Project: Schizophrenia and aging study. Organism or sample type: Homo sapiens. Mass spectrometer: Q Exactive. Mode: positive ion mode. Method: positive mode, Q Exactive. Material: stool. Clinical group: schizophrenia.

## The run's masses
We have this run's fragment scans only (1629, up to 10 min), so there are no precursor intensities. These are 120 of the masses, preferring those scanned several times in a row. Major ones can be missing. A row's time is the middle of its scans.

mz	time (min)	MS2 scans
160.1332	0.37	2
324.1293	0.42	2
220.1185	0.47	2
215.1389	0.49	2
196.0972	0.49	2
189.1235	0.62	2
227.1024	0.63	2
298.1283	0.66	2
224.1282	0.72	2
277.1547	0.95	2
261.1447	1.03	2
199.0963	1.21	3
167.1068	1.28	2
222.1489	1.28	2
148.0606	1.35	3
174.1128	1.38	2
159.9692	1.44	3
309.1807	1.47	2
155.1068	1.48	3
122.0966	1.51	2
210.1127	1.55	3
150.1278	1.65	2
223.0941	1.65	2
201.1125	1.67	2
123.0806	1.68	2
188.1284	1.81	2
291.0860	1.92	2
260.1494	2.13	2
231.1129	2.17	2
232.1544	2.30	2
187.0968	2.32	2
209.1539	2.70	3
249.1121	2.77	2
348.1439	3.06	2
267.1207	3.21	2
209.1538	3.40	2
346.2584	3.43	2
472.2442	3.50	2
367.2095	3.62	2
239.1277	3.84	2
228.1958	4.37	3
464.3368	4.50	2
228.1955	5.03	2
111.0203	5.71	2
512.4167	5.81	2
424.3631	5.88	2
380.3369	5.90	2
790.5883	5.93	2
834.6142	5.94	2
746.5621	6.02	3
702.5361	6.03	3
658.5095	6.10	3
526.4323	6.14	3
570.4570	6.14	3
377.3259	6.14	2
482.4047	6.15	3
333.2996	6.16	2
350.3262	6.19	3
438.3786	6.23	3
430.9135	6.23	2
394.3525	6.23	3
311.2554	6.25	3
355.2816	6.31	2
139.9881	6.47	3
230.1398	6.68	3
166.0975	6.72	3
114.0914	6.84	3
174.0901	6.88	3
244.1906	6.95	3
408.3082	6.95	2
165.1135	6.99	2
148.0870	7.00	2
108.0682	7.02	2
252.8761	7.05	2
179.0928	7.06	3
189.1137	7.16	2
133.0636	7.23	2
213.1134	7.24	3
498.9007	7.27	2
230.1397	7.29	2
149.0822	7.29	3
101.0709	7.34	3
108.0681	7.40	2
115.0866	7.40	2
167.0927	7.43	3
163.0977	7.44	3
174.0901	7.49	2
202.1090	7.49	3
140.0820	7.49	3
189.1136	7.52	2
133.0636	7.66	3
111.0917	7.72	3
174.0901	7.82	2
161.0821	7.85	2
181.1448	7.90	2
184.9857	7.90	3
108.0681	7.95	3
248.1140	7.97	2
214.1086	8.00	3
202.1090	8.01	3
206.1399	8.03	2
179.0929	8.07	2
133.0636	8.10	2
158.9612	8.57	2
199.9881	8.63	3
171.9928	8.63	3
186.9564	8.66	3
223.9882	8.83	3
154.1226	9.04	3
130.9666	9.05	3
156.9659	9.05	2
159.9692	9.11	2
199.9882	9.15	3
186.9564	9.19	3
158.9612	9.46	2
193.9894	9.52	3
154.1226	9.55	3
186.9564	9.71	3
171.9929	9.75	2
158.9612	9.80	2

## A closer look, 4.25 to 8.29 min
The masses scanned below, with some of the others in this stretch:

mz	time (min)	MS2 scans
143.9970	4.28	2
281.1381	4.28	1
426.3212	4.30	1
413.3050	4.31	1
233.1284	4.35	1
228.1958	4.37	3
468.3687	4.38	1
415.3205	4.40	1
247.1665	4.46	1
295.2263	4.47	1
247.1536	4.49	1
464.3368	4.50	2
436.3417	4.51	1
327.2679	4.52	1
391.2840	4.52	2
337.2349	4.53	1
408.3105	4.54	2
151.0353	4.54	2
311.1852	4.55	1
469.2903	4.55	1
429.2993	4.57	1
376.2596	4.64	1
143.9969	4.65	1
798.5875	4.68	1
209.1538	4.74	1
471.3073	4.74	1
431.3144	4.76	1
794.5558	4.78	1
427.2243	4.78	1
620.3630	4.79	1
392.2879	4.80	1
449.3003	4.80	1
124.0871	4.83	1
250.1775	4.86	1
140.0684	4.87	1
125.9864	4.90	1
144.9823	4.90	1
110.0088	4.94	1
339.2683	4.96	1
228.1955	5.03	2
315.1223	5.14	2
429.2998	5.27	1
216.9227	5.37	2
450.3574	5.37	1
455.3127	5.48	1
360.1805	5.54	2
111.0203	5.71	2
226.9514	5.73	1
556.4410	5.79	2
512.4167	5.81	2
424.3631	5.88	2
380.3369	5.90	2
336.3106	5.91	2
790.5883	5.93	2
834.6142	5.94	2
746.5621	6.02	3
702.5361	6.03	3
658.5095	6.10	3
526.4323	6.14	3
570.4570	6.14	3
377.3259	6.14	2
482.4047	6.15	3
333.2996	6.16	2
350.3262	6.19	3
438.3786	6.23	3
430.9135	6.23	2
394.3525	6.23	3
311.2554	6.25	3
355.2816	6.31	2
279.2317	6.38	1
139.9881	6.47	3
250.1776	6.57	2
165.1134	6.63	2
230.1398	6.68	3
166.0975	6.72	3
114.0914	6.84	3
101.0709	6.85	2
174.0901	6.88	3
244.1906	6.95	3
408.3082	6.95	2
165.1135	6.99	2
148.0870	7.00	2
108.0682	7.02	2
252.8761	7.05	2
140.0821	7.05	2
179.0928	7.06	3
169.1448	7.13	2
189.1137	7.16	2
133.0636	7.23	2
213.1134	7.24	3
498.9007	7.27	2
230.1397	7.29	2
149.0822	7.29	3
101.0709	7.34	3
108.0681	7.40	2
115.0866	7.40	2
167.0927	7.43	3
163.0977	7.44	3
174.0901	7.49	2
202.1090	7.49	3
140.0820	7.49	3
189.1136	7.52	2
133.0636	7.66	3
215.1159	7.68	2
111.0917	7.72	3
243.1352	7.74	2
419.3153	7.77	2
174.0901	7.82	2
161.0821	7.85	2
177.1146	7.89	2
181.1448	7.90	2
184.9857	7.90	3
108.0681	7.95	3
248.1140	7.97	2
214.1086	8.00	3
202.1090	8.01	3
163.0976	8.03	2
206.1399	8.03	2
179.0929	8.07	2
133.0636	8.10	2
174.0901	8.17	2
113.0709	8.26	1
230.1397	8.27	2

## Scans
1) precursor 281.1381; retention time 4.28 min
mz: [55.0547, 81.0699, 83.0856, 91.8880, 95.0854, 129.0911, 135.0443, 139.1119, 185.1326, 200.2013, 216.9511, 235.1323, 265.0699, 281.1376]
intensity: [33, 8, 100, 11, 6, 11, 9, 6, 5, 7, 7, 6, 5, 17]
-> [M+H]+ of C15H20O5; best candidate, uncertain: 3-(4-carboxy-4-methylpentoxy)-4-methylbenzoic acid, Cc1ccc(C(=O)O)cc1OCCCC(C)(C)C(=O)O. (p = 0.64). Class: Benzene and substituted derivatives.
Peak assignments: m/z 281.1376 C15H21O5+ precursor; m/z 235.1323 C14H19O3+ (loss of CH2O2); m/z 185.1326 C14H17+ (loss of CH4O5); m/z 139.1119 C9H15O+ (loss of C6H6O4); m/z 135.0443 C8H7O2+ (loss of C7H14O3); m/z 129.0911 C7H13O2+ (loss of C8H8O3); m/z 95.0854 C7H11+ (loss of C8H10O5); m/z 83.0856 C6H11+ (loss of C9H10O5); m/z 81.0699 C6H9+; m/z 55.0547 C4H7+
Candidates for C15H20O5 [M+H]+, with the chance of each: 3-(4-carboxy-4-methylpentoxy)-4-methylbenzoic acid, Cc1ccc(C(=O)O)cc1OCCCC(C)(C)C(=O)O (0.64); something else (0.36)

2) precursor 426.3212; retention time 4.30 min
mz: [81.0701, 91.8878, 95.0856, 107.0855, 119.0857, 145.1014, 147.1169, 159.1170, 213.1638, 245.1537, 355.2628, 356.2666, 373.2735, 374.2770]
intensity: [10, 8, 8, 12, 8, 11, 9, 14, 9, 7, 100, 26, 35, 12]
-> Composition C24H44NO5+; not identified further. (p = 1.00). Class: Steroids and steroid derivatives.
Peak assignments: m/z 373.2735 C24H37O3+ (loss of 2 H2O + NH3); m/z 355.2628 C24H35O2+; m/z 213.1638 C16H21+; m/z 159.1170 C12H15+; m/z 147.1169 C11H15+; m/z 145.1014 C11H13+; m/z 119.0857 C9H11+; m/z 107.0855 C8H11+; m/z 95.0856 C7H11+; m/z 81.0701 C6H9+

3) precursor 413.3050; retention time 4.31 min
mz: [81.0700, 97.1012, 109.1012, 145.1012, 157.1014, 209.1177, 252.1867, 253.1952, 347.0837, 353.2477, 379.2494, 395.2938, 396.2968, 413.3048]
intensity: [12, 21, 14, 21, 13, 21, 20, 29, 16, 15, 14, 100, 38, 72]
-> Composition C27H41O3+; not identified further. (p = 1.00). Class: Steroids and steroid derivatives.
Peak assignments: m/z 413.3048 C27H41O3+ precursor; m/z 395.2938 C27H39O2+ (loss of H2O); m/z 353.2477 C24H33O2+ (loss of C3H8O); m/z 253.1952 C19H25+ (loss of C8H16O3); m/z 252.1867 C19H24+•; m/z 209.1177 C12H17O3+; m/z 157.1014 C12H13+; m/z 145.1012 C11H13+; m/z 109.1012 C8H13+; m/z 97.1012 C7H13+; m/z 81.0700 C6H9+
Candidates, with the chance of each: Calcipotriol, C=C1C(=CC=C2CCCC3(C)C2CCC3C(C)C=CC(O)C2CC2)CC(O)CC1O as [M+H]+ (0.27); CC(CCCC(C)C1C(O)CC2C3C(O)C=C4CC(O)CCC4(C)C3CCC21C)C(=O)O as [M+H-2H2O]+ (in silico) (0.03); something else (0.70)

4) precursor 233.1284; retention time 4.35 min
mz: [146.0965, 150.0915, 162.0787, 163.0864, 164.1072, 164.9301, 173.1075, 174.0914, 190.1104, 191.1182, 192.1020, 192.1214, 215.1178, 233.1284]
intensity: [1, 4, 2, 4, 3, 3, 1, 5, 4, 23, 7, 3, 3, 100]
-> Ion C13H17N2O2+, likely [M+H]+ of C13H16N2O2; structure open. (p = 0.95).
Peak assignments: m/z 233.1284 C13H17N2O2+ precursor; m/z 215.1178 C13H15N2O+ (loss of H2O); m/z 192.1020 C11H14NO2+ (loss of C2H3N); m/z 191.1182 C11H15N2O+ (loss of C2H2O); m/z 190.1104 C11H14N2O+•; m/z 174.0914 C11H12NO+ (loss of C2H5NO); m/z 173.1075 C11H13N2+ (loss of C2H4O2); m/z 164.1072 C10H14NO+ (loss of C3H3NO); m/z 163.0864 C9H11N2O+ (loss of C4H6O); m/z 162.0787 C9H10N2O+•; m/z 150.0915 C9H12NO+ (loss of C4H5NO); m/z 146.0965 C10H12N+ (loss of C3H5NO2)

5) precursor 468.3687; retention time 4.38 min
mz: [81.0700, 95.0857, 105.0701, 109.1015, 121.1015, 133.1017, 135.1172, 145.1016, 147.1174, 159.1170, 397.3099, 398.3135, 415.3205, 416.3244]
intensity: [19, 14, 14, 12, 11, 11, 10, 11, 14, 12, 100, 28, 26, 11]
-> Tentative: trihydroxycholestanoic acid (C27H46O5, [M+NH4]+), CC(CCCC(C)C1CCC2C3C(O)CC4CC(O)CCC4(C)C3CC(O)C12C)C(=O)O, or a close isomer. The isomer CCC1C(O)C2C(CC(O)C3(C)C(C(C)CC(C)C(=O)O)CCC23)C2(C)CCC(O)CC12 fits about as well.
Peak assignments: m/z 415.3205 C27H43O3+ (loss of 2 H2O + NH3); m/z 397.3099 C27H41O2+; m/z 159.1170 C12H15+; m/z 147.1174 C11H15+; m/z 145.1016 C11H13+; m/z 135.1172 C10H15+; m/z 133.1017 C10H13+; m/z 121.1015 C9H13+; m/z 109.1015 C8H13+; m/z 105.0701 C8H9+; m/z 95.0857 C7H11+; m/z 81.0700 C6H9+

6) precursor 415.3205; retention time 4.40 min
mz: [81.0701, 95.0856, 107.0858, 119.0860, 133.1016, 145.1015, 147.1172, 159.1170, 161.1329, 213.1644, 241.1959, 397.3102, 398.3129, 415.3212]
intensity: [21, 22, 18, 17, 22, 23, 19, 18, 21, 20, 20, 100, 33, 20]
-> Appears at about the same time as scan 5, and together they fit one molecule, C27H46O5, as [M+NH4]+ there and [M+H-2H2O]+ here. So this ion is probably C27H43O3+.
Peak assignments: m/z 415.3212 C27H43O3+ precursor; m/z 397.3102 C27H41O2+ (loss of H2O); m/z 241.1959 C18H25+ (loss of C9H18O3); m/z 213.1644 C16H21+; m/z 161.1329 C12H17+; m/z 159.1170 C12H15+; m/z 147.1172 C11H15+; m/z 145.1015 C11H13+; m/z 133.1016 C10H13+; m/z 119.0860 C9H11+; m/z 107.0858 C8H11+; m/z 95.0856 C7H11+; m/z 81.0701 C6H9+

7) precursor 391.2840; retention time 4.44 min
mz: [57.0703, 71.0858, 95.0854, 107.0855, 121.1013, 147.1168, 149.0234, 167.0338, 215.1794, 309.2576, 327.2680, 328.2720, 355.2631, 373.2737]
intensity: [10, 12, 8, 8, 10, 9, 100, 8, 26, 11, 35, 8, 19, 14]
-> Ion C24H39O4+, likely [M+H]+ of C24H38O4; structure open. (p = 0.85).
Peak assignments: m/z 373.2737 C24H37O3+ (loss of H2O); m/z 355.2631 C24H35O2+ (loss of 2 H2O); m/z 327.2680 C23H35O+ (loss of CH2O2 + H2O); m/z 309.2576 C23H33+; m/z 215.1794 C16H23+ (loss of C8H16O4); m/z 167.0338 C8H7O4+; m/z 149.0234 C8H5O3+; m/z 147.1168 C11H15+; m/z 121.1013 C9H13+; m/z 107.0855 C8H11+; m/z 95.0854 C7H11+; m/z 71.0858 C5H11+; m/z 57.0703 C4H9+
Candidates for C24H38O4 [M+H]+, with the chance of each: Dioctyl Phthalate, CCCCCCCCOC(=O)c1ccccc1C(=O)OCCCCCCCC (0.09); Diisooctyl phthalate, CC(C)CCCCCOC(=O)c1ccccc1C(=O)OCCCCCC(C)C (0.05); 12-Ketolithocholic acid, CC(CCC(=O)O)C1CCC2C3CCC4CC(O)CCC4(C)C3CC(=O)C12C (0.04); 3beta-Hydroxy-11-oxo-5beta-cholan-24-oic Acid, CC(CCC(=O)O)C1CCC2C3CCC4CC(O)CCC4(C)C3C(=O)CC12C (0.03); something else (0.79)

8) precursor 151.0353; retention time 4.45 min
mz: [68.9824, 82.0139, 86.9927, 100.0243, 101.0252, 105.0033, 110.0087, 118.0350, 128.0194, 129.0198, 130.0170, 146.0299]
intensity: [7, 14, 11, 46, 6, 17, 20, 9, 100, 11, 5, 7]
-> Probably not a sample metabolite as such: magnesium adduct ion, MgC5H7N2O2+. (p = 0.79)

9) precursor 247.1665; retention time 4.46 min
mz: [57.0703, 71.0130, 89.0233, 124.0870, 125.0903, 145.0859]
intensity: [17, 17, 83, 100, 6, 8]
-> Composition C14H24NaO2+; not identified further. This ion alone may not settle the call.

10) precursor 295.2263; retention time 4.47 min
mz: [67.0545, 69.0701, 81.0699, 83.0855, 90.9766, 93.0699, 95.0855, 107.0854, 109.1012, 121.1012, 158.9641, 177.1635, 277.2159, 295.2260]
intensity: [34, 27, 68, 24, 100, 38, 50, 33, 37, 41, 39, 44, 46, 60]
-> Ion C18H31O3+, likely [M+H]+ of C18H30O3; structure open. (p = 0.83).
Peak assignments: m/z 295.2260 C18H31O3+ precursor; m/z 277.2159 C18H29O2+ (loss of H2O); m/z 177.1635 C13H21+ (loss of C5H10O3); m/z 121.1012 C9H13+ (loss of C9H18O3); m/z 109.1012 C8H13+ (loss of C10H18O3); m/z 107.0854 C8H11+ (loss of C10H20O3); m/z 95.0855 C7H11+; m/z 93.0699 C7H9+; m/z 83.0855 C6H11+; m/z 81.0699 C6H9+; m/z 69.0701 C5H9+; m/z 67.0545 C5H7+

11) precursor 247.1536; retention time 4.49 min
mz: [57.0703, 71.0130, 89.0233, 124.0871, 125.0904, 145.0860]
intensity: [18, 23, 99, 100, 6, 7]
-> Composition C12H23O5+; not identified further. (p = 0.99).
Peak assignments: m/z 145.0860 C7H13O3+ (loss of C5H10O2); m/z 89.0233 C3H5O3+ (loss of C9H18O2); m/z 71.0130 C3H3O2+ (loss of C9H20O3); m/z 57.0703 C4H9+ (loss of C8H14O5)

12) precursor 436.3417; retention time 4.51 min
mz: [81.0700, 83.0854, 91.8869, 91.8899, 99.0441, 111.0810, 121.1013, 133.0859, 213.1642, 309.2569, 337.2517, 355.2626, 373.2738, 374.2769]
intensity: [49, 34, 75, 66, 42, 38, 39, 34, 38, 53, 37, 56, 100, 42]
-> Best ion formula, uncertain: C26H46NO4+. (p = 0.79).
Peak assignments: m/z 373.2738 C24H37O3+; m/z 355.2626 C24H35O2+; m/z 337.2517 C24H33O+; m/z 309.2569 C23H33+; m/z 213.1642 C16H21+; m/z 121.1013 C9H13+; m/z 111.0810 C7H11O+; m/z 99.0441 C5H7O2+; m/z 83.0854 C6H11+; m/z 81.0700 C6H9+

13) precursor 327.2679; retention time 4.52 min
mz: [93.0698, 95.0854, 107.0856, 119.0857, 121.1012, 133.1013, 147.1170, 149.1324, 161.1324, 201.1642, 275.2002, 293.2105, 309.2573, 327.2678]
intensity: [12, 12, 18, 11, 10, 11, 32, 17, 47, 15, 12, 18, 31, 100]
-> Composition C23H35O+; not identified further. (p = 1.00). Class: Steroids and steroid derivatives.
Peak assignments: m/z 327.2678 C23H35O+ precursor; m/z 309.2573 C23H33+ (loss of H2O); m/z 201.1642 C15H21+ (loss of C8H14O); m/z 161.1324 C12H17+ (loss of C11H18O); m/z 149.1324 C11H17+ (loss of C12H18O); m/z 147.1170 C11H15+ (loss of C12H20O); m/z 133.1013 C10H13+ (loss of C13H22O); m/z 121.1012 C9H13+; m/z 119.0857 C9H11+; m/z 107.0856 C8H11+; m/z 95.0854 C7H11+; m/z 93.0698 C7H9+

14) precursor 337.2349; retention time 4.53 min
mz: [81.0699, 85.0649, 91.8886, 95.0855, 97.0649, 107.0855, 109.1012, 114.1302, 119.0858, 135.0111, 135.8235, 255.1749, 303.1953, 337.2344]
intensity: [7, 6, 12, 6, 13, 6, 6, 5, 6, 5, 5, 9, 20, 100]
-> Composition C18H34NaO4+; not identified further. This ion alone may not settle the call.

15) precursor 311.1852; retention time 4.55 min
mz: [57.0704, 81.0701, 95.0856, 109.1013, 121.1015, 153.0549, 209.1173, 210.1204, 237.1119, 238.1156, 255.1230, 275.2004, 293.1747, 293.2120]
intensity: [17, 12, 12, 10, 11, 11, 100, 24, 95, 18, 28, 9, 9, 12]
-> Ion C17H27O5+, likely [M+H]+ of C17H26O5; structure open. (p = 0.86).
Peak assignments: m/z 293.1747 C17H25O4+ (loss of H2O); m/z 255.1230 C13H19O5+ (loss of C4H8); m/z 237.1119 C13H17O4+ (loss of C4H10O); m/z 209.1173 C12H17O3+ (loss of C5H10O2); m/z 153.0549 C8H9O3+ (loss of C9H18O2); m/z 121.1015 C9H13+ (loss of C8H14O5); m/z 109.1013 C8H13+; m/z 95.0856 C7H11+; m/z 81.0701 C6H9+; m/z 57.0704 C4H9+

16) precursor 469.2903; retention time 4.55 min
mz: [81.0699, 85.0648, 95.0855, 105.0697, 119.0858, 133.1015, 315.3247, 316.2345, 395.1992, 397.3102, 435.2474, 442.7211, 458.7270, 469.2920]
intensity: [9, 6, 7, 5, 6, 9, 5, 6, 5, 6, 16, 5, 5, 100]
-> Low-mass fragments fit 133.1015 C10H13+, 119.0858 C9H11+, 105.0697 C8H9+, 95.0855 C7H11+, 85.0648 C5H9O+, 81.0699 C6H9+. Tentative formulas, best first: C24H41N2O7+, score 0.18.

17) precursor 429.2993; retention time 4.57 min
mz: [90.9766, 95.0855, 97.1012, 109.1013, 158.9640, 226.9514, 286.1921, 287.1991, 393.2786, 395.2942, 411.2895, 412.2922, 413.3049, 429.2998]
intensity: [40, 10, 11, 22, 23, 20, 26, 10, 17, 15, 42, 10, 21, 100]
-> Composition C27H41O4+; not identified further. (p = 0.90).
Peak assignments: m/z 429.2998 C27H41O4+ precursor; m/z 411.2895 C27H39O3+ (loss of H2O); m/z 393.2786 C27H37O2+ (loss of 2 H2O); m/z 286.1921 C19H26O2+•; m/z 109.1013 C8H13+; m/z 97.1012 C7H13+; m/z 95.0855 C7H11+

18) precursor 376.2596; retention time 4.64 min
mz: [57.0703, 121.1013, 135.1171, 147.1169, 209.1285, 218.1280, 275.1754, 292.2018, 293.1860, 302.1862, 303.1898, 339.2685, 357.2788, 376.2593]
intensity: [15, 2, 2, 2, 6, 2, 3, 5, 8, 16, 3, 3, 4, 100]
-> Best ion formula, uncertain: C21H34N3O3+. (p = 0.85).
Peak assignments: m/z 376.2593 C21H34N3O3+ precursor; m/z 302.1862 C17H24N3O2+ (loss of C4H10O); m/z 293.1860 C16H25N2O3+ (loss of C5H9N); m/z 292.2018 C16H26N3O2+ (loss of C5H8O); m/z 275.1754 C16H23N2O2+ (loss of C5H11NO); m/z 218.1280 C12H16N3O+ (loss of C9H18O2); m/z 209.1285 C11H17N2O2+ (loss of C10H17NO); m/z 147.1169 C11H15+; m/z 135.1171 C10H15+; m/z 121.1013 C9H13+; m/z 57.0703 C4H9+

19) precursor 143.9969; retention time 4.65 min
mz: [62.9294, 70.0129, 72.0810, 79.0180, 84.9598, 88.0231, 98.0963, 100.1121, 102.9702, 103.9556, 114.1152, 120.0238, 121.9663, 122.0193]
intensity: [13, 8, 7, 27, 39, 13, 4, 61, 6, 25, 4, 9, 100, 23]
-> Low-mass fragments fit 79.0180 C5H3O+.

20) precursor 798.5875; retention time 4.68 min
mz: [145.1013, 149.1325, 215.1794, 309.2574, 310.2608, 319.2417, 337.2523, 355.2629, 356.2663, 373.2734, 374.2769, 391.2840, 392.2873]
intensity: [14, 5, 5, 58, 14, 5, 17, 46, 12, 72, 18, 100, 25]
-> [2M+NH4]+ of C24H38O4; best candidate, uncertain: 12-Ketolithocholic acid, CC(CCC(=O)O)C1CCC2C3CCC4CC(O)CCC4(C)C3CC(=O)C12C. (p = 0.58). Class: Steroids and steroid derivatives. This ion alone may not settle the call.
Peak assignments: m/z 391.2840 C24H39O4+; m/z 373.2734 C24H37O3+; m/z 355.2629 C24H35O2+; m/z 337.2523 C24H33O+; m/z 319.2417 C24H31+; m/z 309.2574 C23H33+; m/z 215.1794 C16H23+; m/z 149.1325 C11H17+; m/z 145.1013 C11H13+

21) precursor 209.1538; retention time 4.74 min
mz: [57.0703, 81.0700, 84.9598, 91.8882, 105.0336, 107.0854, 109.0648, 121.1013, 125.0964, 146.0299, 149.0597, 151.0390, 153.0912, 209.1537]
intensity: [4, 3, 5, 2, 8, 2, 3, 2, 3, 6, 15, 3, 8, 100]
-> Ion C13H21O2+, likely [M+H]+ of C13H20O2; structure open. (p = 0.71).
Peak assignments: m/z 209.1537 C13H21O2+ precursor; m/z 153.0912 C9H13O2+ (loss of C4H8); m/z 125.0964 C8H13O+ (loss of C5H8O); m/z 121.1013 C9H13+ (loss of C4H8O2); m/z 109.0648 C7H9O+ (loss of C6H12O); m/z 107.0854 C8H11+ (loss of C5H10O2); m/z 105.0336 C7H5O+; m/z 81.0700 C6H9+ (loss of C7H12O2); m/z 57.0703 C4H9+ (loss of C9H12O2)

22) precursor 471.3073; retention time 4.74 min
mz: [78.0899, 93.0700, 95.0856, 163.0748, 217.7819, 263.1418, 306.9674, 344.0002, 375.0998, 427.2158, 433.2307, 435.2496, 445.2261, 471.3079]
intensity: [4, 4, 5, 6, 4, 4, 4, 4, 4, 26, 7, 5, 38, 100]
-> Composition C27H44NaO5+; not identified further. This ion alone may not settle the call.

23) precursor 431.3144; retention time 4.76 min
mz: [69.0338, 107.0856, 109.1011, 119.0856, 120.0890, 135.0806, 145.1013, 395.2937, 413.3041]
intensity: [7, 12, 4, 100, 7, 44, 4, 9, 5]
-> Ion C27H43O4+, likely [M+H]+ of C27H42O4; structure open. (p = 0.80).
Peak assignments: m/z 413.3041 C27H41O3+ (loss of H2O); m/z 395.2937 C27H39O2+ (loss of 2 H2O); m/z 145.1013 C11H13+; m/z 135.0806 C9H11O+; m/z 119.0856 C9H11+; m/z 109.1011 C8H13+; m/z 107.0856 C8H11+; m/z 69.0338 C4H5O+

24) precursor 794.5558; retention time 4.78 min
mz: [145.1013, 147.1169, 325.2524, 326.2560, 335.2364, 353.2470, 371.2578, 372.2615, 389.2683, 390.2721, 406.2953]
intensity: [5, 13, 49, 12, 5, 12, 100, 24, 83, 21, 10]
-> [2M+NH4]+ of C24H36O4; best candidate, uncertain: 3,12-Diketocholanic acid, CC(CCC(=O)O)C1CCC2C3CCC4CC(=O)CCC4(C)C3CC(=O)C12C. (p = 0.51). Class: Steroids and steroid derivatives. This ion alone may not settle the call.
Peak assignments: m/z 406.2953 C24H40NO4+; m/z 389.2683 C24H37O4+; m/z 371.2578 C24H35O3+; m/z 353.2470 C24H33O2+; m/z 335.2364 C24H31O+; m/z 325.2524 C23H33O+; m/z 147.1169 C11H15+; m/z 145.1013 C11H13+

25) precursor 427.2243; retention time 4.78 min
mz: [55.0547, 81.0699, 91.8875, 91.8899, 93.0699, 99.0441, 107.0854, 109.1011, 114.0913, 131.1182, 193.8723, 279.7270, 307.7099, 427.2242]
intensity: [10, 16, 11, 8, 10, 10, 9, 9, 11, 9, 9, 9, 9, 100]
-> Ion C24H36KO4+, likely [M+K]+ of C24H36O4; structure open. (p = 0.80). Class: Steroids and steroid derivatives. This ion alone may not settle the call.
Peak assignments: m/z 427.2242 C24H36KO4+ precursor; m/z 109.1011 C8H13+; m/z 107.0854 C8H11+; m/z 99.0441 C5H7O2+; m/z 93.0699 C7H9+; m/z 81.0699 C6H9+; m/z 55.0547 C4H7+

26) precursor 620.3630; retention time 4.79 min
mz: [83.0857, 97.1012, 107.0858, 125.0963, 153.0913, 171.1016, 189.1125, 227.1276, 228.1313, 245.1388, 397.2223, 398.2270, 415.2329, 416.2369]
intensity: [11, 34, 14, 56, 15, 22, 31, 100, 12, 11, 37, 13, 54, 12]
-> Best ion formula, uncertain: C30H54NO12+.
Peak assignments: m/z 415.2329 C21H35O8+; m/z 397.2223 C21H33O7+; m/z 245.1388 C12H21O5+; m/z 227.1276 C12H19O4+; m/z 189.1125 C9H17O4+; m/z 171.1016 C9H15O3+; m/z 153.0913 C9H13O2+; m/z 125.0963 C8H13O+; m/z 107.0858 C8H11+; m/z 97.1012 C7H13+; m/z 83.0857 C6H11+

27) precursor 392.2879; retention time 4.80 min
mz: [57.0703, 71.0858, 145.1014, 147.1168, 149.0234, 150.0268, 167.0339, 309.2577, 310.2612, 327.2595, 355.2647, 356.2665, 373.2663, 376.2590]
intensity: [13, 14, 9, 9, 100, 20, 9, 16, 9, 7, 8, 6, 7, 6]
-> [M+H]+ of C24H38O4; best candidate, uncertain: Apocholic acid, CC(CCC(=O)O)C1CCC2=C3CCC4CC(O)CCC4(C)C3CC(O)C21C. The selected precursor is its M+1 isotope peak. (p = 0.51)

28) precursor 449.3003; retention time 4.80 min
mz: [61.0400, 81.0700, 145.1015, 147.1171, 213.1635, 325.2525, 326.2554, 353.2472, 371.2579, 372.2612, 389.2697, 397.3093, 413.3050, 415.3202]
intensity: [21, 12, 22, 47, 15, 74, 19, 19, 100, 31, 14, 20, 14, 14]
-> Low-mass fragments fit 147.1171 C11H15+, 145.1015 C11H13+, 81.0700 C6H9+. Tentative formulas, best first: C25H41N2O5+, score 0.50.

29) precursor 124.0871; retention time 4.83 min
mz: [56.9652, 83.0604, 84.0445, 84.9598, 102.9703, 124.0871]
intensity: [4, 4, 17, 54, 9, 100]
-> Best ion formula, uncertain: C6H10N3+. This spectrum alone may not be enough to confirm it.

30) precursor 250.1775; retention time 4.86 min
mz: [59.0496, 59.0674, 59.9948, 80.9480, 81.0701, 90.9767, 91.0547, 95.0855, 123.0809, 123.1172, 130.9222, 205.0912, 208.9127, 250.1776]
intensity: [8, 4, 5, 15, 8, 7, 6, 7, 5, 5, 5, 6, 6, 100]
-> Composition C13H25NNaO2+; not identified further. This ion alone may not settle the call.

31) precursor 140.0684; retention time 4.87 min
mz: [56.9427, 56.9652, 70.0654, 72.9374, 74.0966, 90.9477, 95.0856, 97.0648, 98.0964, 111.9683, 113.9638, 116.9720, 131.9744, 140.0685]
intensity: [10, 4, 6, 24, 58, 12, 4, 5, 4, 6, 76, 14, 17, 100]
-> Low-mass fragments fit 70.0654 C4H8N+.

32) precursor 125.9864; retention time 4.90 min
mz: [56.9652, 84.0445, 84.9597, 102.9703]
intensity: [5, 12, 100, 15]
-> Probably not a sample metabolite as such: calcium adduct ion, CaC3H4NO2+. (p = 0.65)

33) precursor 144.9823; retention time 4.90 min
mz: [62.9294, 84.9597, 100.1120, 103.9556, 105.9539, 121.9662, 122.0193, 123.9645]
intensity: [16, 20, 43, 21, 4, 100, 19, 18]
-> Likely inorganic or metal-containing ion. A better scan would help confirm this. (p = 0.78)

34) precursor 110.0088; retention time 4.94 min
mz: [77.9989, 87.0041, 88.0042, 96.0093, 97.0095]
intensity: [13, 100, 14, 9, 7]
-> Probably not a sample metabolite as such: magnesium adduct ion, MgC3H4NO2+. (p = 0.94)

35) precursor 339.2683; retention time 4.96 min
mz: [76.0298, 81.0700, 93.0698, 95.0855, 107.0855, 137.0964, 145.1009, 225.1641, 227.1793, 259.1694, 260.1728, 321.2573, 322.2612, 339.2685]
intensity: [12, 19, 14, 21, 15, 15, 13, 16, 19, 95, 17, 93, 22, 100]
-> Best ion formula, uncertain: C24H35O+. (p = 0.81).
Peak assignments: m/z 339.2685 C24H35O+ precursor; m/z 321.2573 C24H33+ (loss of H2O); m/z 227.1793 C17H23+ (loss of C7H12O); m/z 225.1641 C17H21+ (loss of C7H14O); m/z 145.1009 C11H13+ (loss of C13H22O); m/z 137.0964 C9H13O+; m/z 107.0855 C8H11+; m/z 95.0855 C7H11+; m/z 93.0698 C7H9+; m/z 81.0700 C6H9+; m/z 76.0298 C6H4+•

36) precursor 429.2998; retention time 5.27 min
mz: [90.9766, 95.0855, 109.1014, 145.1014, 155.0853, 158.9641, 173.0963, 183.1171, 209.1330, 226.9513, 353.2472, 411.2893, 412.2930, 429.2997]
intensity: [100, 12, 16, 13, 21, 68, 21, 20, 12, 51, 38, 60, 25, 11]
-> Best ion formula, uncertain: C27H41O4+.

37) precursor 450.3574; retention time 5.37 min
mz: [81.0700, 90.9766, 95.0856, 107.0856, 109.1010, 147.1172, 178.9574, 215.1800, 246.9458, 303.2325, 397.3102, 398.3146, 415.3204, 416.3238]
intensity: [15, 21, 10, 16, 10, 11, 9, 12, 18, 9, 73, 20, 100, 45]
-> Best ion formula, uncertain: C27H48NO4+. This ion alone may not settle the call. (p = 0.85).
Peak assignments: m/z 415.3204 C27H43O3+ (loss of H2O + NH3); m/z 397.3102 C27H41O2+ (loss of 2 H2O + NH3); m/z 303.2325 C20H31O2+ (loss of C7H17NO2); m/z 215.1800 C16H23+; m/z 147.1172 C11H15+; m/z 109.1010 C8H13+; m/z 107.0856 C8H11+; m/z 95.0856 C7H11+; m/z 81.0700 C6H9+

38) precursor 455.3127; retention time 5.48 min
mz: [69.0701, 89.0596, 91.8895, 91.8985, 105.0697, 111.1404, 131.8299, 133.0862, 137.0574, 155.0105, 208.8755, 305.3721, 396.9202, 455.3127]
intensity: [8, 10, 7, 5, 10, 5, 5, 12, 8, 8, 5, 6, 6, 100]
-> Ion C27H44NaO4+, likely [M+Na]+ of C27H44O4; structure open. This ion alone may not settle the call. (p = 0.80).
Peak assignments: m/z 455.3127 C27H44NaO4+ precursor; m/z 137.0574 C6H10NaO2+; m/z 105.0697 C8H9+; m/z 69.0701 C5H9+

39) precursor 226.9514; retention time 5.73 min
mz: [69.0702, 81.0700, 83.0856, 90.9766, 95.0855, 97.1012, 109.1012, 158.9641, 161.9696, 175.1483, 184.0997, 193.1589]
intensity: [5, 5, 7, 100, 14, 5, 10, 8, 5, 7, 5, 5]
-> Unknown.

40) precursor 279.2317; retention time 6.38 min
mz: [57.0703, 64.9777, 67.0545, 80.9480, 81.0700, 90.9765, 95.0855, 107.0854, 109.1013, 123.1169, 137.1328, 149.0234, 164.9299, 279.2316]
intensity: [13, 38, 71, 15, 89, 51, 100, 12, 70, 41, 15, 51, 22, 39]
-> Tentatively the lipid FA 18:2;O (C18H32O3, [M+H-H2O]+). (p = 0.66).
Peak assignments: m/z 279.2316 C18H31O2+ precursor; m/z 137.1328 C10H17+ (loss of C8H14O2); m/z 123.1169 C9H15+ (loss of C9H16O2); m/z 109.1013 C8H13+ (loss of C10H18O2); m/z 107.0854 C8H11+ (loss of C10H20O2); m/z 95.0855 C7H11+ (loss of C11H20O2); m/z 81.0700 C6H9+ (loss of C12H22O2); m/z 67.0545 C5H7+; m/z 57.0703 C4H9+

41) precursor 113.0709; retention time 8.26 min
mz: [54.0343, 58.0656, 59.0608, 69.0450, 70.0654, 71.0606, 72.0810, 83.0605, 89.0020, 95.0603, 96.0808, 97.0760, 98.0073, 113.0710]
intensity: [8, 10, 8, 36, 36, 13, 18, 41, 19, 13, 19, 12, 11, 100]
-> Ion C5H9N2O+, likely [M+H]+ of C5H8N2O; structure open. (p = 0.89).
Peak assignments: m/z 113.0710 C5H9N2O+ precursor; m/z 95.0603 C5H7N2+ (loss of H2O); m/z 83.0605 C4H7N2+ (loss of CH2O); m/z 71.0606 C3H7N2+ (loss of C2H2O); m/z 70.0654 C4H8N+ (loss of HNCO); m/z 69.0450 C3H5N2+ (loss of C2H4O); m/z 59.0608 C2H7N2+ (loss of C3H2O); m/z 58.0656 C3H8N+ (loss of C2HNO); m/z 54.0343 C3H4N+ (loss of C2H5NO)

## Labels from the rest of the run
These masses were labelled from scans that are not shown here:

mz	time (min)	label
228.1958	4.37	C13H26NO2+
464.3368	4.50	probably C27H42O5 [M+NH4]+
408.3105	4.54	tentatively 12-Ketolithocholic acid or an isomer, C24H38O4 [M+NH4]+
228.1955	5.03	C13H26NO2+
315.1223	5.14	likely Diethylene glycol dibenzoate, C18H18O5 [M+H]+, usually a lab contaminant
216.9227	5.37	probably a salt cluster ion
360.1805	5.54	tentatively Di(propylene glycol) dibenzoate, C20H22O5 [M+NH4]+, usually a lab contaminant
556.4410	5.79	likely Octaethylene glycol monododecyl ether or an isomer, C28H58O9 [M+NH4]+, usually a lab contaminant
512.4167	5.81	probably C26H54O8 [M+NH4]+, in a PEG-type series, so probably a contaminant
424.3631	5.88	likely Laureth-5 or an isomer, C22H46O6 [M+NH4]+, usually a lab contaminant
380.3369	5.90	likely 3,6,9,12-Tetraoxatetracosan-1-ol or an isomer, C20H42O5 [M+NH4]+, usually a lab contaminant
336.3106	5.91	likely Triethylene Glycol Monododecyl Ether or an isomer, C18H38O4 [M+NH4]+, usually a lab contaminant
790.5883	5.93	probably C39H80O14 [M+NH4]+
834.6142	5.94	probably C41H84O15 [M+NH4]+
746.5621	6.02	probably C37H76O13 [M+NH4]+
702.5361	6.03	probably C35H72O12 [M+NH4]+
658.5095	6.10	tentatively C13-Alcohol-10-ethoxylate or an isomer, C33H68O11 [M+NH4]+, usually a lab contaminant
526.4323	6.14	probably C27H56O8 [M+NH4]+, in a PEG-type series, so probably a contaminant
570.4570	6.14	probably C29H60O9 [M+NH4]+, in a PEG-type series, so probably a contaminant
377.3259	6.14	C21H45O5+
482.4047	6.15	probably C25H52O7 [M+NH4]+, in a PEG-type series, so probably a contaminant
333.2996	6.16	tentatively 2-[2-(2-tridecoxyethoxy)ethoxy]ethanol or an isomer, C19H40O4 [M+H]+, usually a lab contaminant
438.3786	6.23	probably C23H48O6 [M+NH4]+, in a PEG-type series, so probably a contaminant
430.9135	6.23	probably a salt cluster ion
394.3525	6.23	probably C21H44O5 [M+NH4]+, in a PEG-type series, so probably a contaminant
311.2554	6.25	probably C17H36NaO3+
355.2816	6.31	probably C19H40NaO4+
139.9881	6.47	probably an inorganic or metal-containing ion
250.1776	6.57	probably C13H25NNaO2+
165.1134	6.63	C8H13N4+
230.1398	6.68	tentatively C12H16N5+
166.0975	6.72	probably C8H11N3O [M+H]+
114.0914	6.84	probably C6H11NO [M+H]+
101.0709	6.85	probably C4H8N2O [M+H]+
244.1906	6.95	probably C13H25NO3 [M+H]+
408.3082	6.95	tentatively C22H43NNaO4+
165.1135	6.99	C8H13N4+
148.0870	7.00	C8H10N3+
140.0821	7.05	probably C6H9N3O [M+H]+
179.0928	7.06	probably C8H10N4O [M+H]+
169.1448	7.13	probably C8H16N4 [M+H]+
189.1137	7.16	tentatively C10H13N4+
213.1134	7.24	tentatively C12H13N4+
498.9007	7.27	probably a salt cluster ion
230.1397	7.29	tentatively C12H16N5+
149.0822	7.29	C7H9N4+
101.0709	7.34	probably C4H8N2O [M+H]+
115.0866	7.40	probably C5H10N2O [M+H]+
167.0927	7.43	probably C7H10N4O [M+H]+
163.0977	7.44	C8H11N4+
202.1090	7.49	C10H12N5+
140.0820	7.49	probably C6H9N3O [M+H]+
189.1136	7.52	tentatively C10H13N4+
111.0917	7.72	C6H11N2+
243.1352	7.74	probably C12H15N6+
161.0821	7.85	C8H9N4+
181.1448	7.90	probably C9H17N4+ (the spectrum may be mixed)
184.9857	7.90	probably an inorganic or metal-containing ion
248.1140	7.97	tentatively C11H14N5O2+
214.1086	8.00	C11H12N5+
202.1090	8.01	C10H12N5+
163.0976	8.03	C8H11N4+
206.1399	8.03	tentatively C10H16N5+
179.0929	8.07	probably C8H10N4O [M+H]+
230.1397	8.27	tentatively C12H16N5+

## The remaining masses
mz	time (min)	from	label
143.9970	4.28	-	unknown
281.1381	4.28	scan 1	tentatively 3-(4-carboxy-4-methylpentoxy)-4-methylbenzoic acid, C15H20O5 [M+H]+
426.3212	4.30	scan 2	C24H44NO5+
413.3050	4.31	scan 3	C27H41O3+
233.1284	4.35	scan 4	probably C13H16N2O2 [M+H]+
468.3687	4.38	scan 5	tentatively trihydroxycholestanoic acid or an isomer, C27H46O5 [M+NH4]+
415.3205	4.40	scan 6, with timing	probably [M+H-2H2O]+ of the molecule that gives 468.3687 (tentatively trihydroxycholestanoic acid or an isomer)
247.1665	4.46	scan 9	probably C14H24NaO2+
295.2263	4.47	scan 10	probably C18H30O3 [M+H]+
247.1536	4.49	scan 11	C12H23O5+
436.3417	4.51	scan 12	tentatively C26H46NO4+
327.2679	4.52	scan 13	C23H35O+
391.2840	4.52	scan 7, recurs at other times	probably C24H38O4 [M+H]+ (perhaps background, or a peak's tail)
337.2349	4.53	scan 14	probably C18H34NaO4+
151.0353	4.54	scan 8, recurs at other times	probably a magnesium adduct ion (perhaps background, or a peak's tail)
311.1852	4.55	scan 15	probably C17H26O5 [M+H]+
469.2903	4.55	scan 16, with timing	probably [M+Na]+ of the molecule that gives 464.3368 (C27H42O5)
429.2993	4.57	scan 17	C27H41O4+
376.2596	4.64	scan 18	tentatively C21H34N3O3+
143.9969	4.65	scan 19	unknown
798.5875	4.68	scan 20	tentatively 12-Ketolithocholic acid, C24H38O4 [2M+NH4]+
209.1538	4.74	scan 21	probably C13H20O2 [M+H]+
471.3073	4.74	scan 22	probably C27H44NaO5+
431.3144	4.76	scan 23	probably C27H42O4 [M+H]+
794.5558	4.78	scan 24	tentatively 3,12-Diketocholanic acid, C24H36O4 [2M+NH4]+
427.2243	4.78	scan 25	probably C24H36O4 [M+K]+
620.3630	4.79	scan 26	tentatively C30H54NO12+
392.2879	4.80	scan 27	perhaps an isotope peak of C24H39O4+
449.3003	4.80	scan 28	unknown
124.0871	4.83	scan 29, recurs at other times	tentatively C6H10N3+ (perhaps background, or a peak's tail)
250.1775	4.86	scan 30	probably C13H25NNaO2+
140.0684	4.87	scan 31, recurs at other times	unknown (perhaps background, or a peak's tail)
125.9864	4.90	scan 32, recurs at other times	probably a calcium adduct ion (perhaps background, or a peak's tail)
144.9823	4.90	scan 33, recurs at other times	probably an inorganic or metal-containing ion (perhaps background, or a peak's tail)
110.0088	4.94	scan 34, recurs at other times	probably a magnesium adduct ion (perhaps background, or a peak's tail)
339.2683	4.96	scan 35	tentatively C24H35O+
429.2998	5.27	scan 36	tentatively C27H41O4+
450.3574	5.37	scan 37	tentatively C27H48NO4+
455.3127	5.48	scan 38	probably C27H44O4 [M+Na]+
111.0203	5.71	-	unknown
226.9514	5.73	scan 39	unknown
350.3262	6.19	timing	probably [M+NH4]+ of the molecule that gives 333.2996 (tentatively 2-[2-(2-tridecoxyethoxy)ethoxy]ethanol or an isomer), usually a lab contaminant
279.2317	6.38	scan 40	tentatively FA 18:2;O, C18H32O3 [M+H-H2O]+
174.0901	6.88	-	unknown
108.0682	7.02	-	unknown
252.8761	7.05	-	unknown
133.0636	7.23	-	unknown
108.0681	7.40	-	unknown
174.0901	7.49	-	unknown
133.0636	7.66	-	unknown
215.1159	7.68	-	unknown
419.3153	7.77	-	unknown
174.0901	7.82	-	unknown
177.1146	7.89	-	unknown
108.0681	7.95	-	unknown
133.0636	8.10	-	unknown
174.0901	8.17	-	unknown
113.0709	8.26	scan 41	probably C5H8N2O [M+H]+

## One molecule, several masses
- At 4.38 min, 2 masses probably come from one molecule, tentatively trihydroxycholestanoic acid or an isomer (C27H46O5): 468.3687 [M+NH4]+ and 415.3205 [M+H-2H2O]+.
- At 4.50 min, 2 masses probably come from one molecule, C27H42O5: 464.3368 [M+NH4]+ and 469.2903 [M+Na]+.
- At 6.16 min, 2 masses probably come from one molecule, tentatively 2-[2-(2-tridecoxyethoxy)ethoxy]ethanol or an isomer (C19H40O4), usually a lab contaminant: 333.2996 [M+H]+ and 350.3262 [M+NH4]+.